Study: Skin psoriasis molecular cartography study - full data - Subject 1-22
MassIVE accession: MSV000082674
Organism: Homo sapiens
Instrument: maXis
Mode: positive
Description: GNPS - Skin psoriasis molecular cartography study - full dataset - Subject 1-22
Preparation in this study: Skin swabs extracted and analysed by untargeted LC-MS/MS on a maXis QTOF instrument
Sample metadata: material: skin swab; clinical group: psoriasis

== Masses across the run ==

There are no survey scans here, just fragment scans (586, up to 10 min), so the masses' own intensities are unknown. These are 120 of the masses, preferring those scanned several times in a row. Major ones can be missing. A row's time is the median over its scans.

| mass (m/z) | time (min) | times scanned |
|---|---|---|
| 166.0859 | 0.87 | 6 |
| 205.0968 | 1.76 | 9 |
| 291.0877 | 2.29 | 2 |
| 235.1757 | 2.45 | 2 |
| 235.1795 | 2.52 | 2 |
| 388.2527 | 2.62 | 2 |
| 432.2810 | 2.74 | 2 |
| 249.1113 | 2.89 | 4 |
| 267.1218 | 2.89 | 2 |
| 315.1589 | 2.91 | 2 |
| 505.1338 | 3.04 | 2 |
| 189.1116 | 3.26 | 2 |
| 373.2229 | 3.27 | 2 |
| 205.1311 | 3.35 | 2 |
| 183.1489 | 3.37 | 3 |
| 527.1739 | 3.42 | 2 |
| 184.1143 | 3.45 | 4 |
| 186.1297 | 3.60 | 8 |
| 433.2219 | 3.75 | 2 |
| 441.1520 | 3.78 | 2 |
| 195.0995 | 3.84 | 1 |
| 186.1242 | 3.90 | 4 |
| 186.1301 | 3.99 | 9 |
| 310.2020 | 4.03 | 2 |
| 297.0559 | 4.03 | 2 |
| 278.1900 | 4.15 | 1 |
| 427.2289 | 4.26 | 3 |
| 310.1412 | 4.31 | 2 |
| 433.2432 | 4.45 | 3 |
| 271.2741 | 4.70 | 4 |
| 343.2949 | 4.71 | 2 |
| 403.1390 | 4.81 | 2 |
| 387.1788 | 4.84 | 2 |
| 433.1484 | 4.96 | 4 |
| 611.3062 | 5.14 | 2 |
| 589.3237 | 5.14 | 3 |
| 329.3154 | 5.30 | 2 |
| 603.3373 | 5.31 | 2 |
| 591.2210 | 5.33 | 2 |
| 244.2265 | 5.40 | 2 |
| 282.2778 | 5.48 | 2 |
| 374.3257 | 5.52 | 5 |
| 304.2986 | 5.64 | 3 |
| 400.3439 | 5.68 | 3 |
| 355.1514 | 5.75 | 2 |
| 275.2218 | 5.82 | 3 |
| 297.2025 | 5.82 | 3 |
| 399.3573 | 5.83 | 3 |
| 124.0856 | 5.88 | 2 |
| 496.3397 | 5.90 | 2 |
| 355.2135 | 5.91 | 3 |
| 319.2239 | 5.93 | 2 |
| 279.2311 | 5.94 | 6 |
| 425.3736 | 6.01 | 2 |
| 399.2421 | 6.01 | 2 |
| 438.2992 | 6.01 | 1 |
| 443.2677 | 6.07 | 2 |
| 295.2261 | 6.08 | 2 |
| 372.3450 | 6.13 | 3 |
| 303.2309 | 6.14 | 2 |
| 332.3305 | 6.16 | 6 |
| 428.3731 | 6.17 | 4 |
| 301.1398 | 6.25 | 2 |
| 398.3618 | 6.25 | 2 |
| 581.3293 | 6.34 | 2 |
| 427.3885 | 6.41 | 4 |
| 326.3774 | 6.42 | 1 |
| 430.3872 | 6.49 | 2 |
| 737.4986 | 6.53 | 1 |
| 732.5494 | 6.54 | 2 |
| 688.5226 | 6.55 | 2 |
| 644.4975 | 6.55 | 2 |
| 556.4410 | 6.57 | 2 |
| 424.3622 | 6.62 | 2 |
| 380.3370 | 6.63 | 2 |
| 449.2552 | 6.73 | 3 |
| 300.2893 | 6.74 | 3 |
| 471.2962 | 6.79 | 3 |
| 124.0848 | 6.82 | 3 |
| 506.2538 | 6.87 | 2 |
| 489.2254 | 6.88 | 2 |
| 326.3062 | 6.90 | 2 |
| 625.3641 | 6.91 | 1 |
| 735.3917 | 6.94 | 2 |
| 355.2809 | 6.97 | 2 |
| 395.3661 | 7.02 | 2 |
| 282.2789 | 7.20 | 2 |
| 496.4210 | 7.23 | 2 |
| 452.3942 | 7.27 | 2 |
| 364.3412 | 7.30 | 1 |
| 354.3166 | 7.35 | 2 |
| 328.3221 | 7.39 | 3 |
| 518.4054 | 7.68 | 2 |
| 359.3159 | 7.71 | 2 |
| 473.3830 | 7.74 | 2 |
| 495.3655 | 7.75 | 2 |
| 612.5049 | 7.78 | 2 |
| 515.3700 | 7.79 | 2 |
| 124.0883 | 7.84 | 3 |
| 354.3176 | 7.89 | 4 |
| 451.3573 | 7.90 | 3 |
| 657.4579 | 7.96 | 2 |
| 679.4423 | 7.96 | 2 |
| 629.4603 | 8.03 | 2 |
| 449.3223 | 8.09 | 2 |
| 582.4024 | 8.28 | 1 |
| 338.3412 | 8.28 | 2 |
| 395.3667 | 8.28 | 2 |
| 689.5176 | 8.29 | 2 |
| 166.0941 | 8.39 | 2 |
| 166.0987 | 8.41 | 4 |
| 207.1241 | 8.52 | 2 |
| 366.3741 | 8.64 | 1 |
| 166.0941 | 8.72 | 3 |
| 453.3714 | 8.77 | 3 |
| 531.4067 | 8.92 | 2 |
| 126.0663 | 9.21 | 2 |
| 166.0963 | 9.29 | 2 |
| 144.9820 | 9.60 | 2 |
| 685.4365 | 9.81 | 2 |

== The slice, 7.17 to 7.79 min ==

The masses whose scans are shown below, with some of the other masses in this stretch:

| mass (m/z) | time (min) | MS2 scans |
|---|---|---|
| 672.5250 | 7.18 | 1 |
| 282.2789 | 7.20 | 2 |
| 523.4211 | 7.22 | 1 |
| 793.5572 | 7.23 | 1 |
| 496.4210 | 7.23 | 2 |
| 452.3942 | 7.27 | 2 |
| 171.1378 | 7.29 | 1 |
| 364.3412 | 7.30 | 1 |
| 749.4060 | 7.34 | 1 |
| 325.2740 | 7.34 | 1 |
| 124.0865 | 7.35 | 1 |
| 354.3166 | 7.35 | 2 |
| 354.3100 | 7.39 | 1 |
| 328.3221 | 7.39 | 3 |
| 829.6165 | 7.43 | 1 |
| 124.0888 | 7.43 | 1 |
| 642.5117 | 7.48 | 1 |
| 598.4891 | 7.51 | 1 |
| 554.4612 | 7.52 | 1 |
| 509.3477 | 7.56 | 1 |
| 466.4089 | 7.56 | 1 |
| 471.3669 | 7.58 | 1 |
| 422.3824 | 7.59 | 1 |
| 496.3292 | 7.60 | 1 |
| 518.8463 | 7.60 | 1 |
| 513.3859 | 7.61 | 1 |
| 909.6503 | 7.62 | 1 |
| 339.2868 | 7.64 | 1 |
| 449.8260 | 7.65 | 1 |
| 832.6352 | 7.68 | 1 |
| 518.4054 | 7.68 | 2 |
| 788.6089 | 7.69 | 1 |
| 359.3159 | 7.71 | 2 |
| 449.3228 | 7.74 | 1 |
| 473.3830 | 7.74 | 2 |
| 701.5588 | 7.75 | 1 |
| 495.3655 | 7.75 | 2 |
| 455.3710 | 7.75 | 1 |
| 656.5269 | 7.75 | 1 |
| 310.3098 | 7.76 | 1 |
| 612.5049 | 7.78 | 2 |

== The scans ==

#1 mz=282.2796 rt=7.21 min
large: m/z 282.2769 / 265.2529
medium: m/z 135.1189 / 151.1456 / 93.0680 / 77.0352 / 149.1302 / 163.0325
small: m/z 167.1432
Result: Ion formula C18H36NO+; adduct and structure open.

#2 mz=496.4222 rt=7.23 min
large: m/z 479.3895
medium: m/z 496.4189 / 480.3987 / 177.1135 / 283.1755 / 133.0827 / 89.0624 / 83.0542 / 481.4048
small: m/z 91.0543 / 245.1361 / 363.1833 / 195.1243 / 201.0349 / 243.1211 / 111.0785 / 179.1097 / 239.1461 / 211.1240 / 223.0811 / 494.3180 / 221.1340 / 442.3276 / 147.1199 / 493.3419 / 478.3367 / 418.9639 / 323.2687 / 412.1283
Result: Best ion formula, uncertain: C26H58NO7+.

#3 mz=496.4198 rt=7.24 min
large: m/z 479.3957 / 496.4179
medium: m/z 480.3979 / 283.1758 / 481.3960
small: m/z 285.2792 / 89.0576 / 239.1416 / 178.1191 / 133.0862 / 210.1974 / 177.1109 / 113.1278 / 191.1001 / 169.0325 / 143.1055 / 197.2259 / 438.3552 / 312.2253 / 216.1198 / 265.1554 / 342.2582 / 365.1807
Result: C26H58NO7+; most likely C26H54O7 as [M+NH4]+. No structure assigned. Estimated probability 0.92. Class: Organooxygen compounds.
Candidates for C26H54O7 [M+NH4]+, with the chance of each:
- 3,6,9,12,15,18-Hexaoxadotriacontan-1-ol, CCCCCCCCCCCCCCOCCOCCOCCOCCOCCOCCO: 52%
- other: 48%
Assigned peaks:
- 496.4179: C26H58NO7+ precursor
- 479.3957: C26H55O7+ loss of NH3
- 283.1758: C12H27O7+
- 197.2259: C14H29+
- 143.1055: C8H15O2+

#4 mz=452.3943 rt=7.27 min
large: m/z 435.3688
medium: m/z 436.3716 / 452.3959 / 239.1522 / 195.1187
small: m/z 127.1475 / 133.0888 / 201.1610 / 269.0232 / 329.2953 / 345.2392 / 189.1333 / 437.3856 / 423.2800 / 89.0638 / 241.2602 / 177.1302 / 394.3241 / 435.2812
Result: C24H54NO6+; most likely C24H50O6 as [M+NH4]+. No structure assigned. Estimated probability 0.93. Class: Organooxygen compounds. This scan alone may not settle the call.
Candidates for C24H50O6 [M+NH4]+, with the chance of each:
- CCCCCCCCCCCCCCOCCOCCOCCOCCOCCO: 47%
- other: 53%
Assigned peaks:
- 452.3959: C24H54NO6+ precursor
- 435.3688: C24H51O6+ loss of NH3
- 127.1475: C9H19+

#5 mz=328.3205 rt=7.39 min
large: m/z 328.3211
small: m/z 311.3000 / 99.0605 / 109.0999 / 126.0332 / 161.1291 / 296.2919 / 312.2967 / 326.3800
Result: Ion formula C20H42NO2+; adduct and structure open.

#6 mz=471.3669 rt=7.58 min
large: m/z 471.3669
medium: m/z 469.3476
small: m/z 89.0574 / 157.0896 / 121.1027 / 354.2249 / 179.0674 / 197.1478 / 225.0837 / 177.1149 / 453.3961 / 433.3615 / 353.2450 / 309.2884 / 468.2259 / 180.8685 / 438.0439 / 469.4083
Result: Ion formula C27H51O6+; adduct and structure open. This scan alone may not settle the call.

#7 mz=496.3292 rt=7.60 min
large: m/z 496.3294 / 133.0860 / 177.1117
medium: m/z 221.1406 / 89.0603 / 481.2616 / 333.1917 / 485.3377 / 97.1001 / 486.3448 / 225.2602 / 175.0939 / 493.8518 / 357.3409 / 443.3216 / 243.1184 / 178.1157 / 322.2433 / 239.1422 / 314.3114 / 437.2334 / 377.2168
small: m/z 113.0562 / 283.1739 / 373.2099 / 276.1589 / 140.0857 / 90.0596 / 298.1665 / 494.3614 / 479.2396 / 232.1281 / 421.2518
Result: Small ions: 97.1001 C7H13+, 89.0603 C4H9O2+. Possible markers: 89.0603 (polyethylene glycol unit). No confident formula. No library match.

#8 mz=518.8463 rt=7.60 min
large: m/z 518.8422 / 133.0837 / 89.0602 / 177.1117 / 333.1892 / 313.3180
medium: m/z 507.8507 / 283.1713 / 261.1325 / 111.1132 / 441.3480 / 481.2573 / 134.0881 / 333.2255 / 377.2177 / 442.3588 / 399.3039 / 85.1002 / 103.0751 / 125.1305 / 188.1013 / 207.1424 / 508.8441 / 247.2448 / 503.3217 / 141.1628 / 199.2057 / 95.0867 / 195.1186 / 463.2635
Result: Small ions: 141.1628 C10H21+, 95.0867 C7H11+, 89.0602 C4H9O2+, 85.1002 C6H13+. Possible markers: 89.0602 (polyethylene glycol unit). No confident formula. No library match.

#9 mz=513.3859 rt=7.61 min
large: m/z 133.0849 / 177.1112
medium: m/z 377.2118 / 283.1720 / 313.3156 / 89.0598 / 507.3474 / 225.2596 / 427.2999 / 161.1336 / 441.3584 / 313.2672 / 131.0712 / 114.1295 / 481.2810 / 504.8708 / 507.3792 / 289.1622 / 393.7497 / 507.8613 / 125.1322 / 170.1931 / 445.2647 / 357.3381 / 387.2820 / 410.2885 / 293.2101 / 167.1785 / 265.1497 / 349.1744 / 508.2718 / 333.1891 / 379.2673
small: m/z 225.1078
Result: Small ions: 167.1785 C12H23+, 161.1336 C12H17+, 125.1322 C9H17+, 89.0598 C4H9O2+. Possible markers: 89.0598 (polyethylene glycol unit). No confident formula. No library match.

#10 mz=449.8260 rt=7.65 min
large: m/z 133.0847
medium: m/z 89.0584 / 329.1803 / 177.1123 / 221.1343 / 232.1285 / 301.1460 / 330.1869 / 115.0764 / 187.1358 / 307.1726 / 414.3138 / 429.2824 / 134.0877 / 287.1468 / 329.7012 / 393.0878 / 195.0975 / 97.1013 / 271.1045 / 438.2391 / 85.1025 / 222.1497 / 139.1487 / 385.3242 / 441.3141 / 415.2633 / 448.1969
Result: Small ions: 139.1487 C10H19+, 115.0764 C6H11O2+, 97.1013 C7H13+, 89.0584 C4H9O2+. Possible markers: 89.0584 (polyethylene glycol unit). No confident formula. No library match.

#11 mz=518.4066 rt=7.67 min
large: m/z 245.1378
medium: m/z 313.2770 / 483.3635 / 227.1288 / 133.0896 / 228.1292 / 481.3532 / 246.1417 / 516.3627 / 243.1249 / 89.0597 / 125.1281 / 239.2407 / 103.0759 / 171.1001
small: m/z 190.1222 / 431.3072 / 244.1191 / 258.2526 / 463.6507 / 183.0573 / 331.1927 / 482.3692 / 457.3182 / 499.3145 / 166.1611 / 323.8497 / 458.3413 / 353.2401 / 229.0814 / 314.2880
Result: Best ion formula, uncertain: C28H56NO7+. Estimated probability 0.62.
Assigned peaks:
- 245.1378: C12H21O5+
- 244.1191: C11H18NO5+
- 227.1288: C12H19O4+
- 190.1222: C12H16NO+
- 171.1001: C9H15O3+
- 133.0896: C9H11N+•
- 103.0759: C5H11O2+

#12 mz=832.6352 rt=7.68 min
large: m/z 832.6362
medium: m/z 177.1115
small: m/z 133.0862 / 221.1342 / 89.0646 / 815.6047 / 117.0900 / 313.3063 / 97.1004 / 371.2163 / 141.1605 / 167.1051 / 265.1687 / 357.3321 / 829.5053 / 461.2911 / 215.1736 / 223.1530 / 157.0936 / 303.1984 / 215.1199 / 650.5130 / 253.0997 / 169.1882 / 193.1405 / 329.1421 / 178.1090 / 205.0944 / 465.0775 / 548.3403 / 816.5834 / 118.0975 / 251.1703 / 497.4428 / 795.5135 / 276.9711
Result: Best ion formula, uncertain: C42H90NO14+. This scan alone may not settle the call.

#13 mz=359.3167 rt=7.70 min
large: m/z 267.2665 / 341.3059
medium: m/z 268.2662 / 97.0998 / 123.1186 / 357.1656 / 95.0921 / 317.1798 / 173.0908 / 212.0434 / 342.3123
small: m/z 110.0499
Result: Tentatively the lipid MG 18:0 (C21H42O4, [M+H]+). This scan alone may not settle the call. Estimated probability 0.58.
Assigned peaks:
- 341.3059: C21H41O3+ loss of H2O
- 267.2665: C18H35O+ loss of C3H8O3

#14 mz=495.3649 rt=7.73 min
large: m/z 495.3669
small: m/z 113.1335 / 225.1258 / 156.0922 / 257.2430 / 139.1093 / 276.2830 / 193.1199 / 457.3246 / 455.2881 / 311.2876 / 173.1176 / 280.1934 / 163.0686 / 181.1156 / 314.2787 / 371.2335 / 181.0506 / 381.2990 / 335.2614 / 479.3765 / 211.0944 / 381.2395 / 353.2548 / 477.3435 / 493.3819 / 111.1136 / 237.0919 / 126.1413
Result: Ion formula C27H52NaO6+; adduct and structure open. This ion alone may not settle the call.

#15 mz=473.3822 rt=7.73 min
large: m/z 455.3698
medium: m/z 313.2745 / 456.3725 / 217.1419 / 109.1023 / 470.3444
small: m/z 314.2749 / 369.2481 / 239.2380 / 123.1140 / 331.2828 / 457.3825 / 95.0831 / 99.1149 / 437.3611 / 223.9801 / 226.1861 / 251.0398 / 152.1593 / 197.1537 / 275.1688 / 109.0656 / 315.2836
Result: Best ion formula, uncertain: C27H53O6+.
Assigned peaks:
- 455.3698: C27H51O5+ loss of H2O
- 437.3611: C27H49O4+ loss of 2 H2O
- 331.2828: C19H39O4+
- 313.2745: C19H37O3+
- 239.2380: C16H31O+
- 217.1419: C11H21O4+
- 197.1537: C12H21O2+
- 109.1023: C8H13+
- 109.0656: C7H9O+

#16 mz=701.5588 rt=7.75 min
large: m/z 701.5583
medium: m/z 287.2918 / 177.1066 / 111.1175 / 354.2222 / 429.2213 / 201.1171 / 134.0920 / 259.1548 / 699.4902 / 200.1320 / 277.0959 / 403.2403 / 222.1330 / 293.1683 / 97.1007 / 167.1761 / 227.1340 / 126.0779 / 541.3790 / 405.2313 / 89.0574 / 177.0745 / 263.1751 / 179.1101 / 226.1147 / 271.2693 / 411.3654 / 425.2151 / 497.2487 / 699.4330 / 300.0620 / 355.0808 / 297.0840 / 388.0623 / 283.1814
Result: Best ion formula, uncertain: C36H78NO11+. The selected precursor is its M+1 isotope peak.

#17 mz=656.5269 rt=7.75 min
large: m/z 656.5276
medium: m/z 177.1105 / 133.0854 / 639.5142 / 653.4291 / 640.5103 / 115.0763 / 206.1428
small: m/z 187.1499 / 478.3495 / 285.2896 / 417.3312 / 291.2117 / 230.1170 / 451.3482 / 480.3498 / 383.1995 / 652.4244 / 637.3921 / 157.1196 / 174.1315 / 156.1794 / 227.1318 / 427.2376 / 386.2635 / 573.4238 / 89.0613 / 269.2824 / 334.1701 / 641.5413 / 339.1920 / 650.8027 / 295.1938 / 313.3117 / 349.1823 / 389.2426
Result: Best ion formula, uncertain: C34H74NO10+. This scan alone may not settle the call.

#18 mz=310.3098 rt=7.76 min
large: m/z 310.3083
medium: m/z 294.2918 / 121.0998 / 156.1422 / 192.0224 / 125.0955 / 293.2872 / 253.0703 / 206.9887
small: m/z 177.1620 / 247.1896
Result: Best ion formula, uncertain: C20H40NO+.

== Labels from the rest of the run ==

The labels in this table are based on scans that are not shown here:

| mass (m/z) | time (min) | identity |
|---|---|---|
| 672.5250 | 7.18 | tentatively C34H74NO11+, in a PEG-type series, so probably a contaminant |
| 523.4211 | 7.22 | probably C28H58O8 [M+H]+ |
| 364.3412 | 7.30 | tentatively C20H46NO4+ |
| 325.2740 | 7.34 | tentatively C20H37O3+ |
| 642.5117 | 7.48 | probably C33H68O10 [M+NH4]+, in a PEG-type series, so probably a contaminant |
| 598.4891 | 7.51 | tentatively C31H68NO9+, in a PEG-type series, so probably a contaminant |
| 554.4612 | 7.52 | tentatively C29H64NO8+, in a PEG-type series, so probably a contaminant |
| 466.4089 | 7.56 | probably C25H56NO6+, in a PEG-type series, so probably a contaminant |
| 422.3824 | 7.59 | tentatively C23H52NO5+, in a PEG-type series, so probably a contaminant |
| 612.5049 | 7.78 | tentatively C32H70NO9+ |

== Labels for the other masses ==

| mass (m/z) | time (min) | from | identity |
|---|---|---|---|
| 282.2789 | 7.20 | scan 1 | probably C18H36NO+ |
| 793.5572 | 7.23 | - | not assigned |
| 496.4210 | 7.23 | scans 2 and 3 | probably C26H54O7 [M+NH4]+, in a PEG-type series, so probably a contaminant |
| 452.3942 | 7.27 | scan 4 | probably C24H50O6 [M+NH4]+, in a PEG-type series, so probably a contaminant |
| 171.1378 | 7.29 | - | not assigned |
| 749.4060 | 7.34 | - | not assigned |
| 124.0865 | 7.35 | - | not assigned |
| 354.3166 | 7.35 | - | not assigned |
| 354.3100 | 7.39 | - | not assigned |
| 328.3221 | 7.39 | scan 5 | probably C20H42NO2+ |
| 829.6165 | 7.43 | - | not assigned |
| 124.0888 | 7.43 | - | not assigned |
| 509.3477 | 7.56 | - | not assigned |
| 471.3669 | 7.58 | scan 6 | probably C27H51O6+ |
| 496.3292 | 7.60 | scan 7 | not assigned |
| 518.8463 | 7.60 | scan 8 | not assigned |
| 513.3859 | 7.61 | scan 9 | not assigned |
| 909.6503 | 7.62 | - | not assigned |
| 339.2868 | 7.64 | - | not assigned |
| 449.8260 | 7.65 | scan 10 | not assigned |
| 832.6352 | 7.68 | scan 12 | tentatively C42H90NO14+ |
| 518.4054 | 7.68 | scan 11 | tentatively C28H56NO7+ |
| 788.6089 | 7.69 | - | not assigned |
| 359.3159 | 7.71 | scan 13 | tentatively MG 18:0, C21H42O4 [M+H]+ |
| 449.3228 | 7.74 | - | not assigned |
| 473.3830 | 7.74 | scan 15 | tentatively C27H53O6+ |
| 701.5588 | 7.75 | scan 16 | perhaps an isotope peak of C36H78NO11+ |
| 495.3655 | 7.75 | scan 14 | probably C27H52NaO6+ |
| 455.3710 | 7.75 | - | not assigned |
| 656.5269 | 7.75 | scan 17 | tentatively C34H74NO10+ |
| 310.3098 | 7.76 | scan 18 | tentatively C20H40NO+ |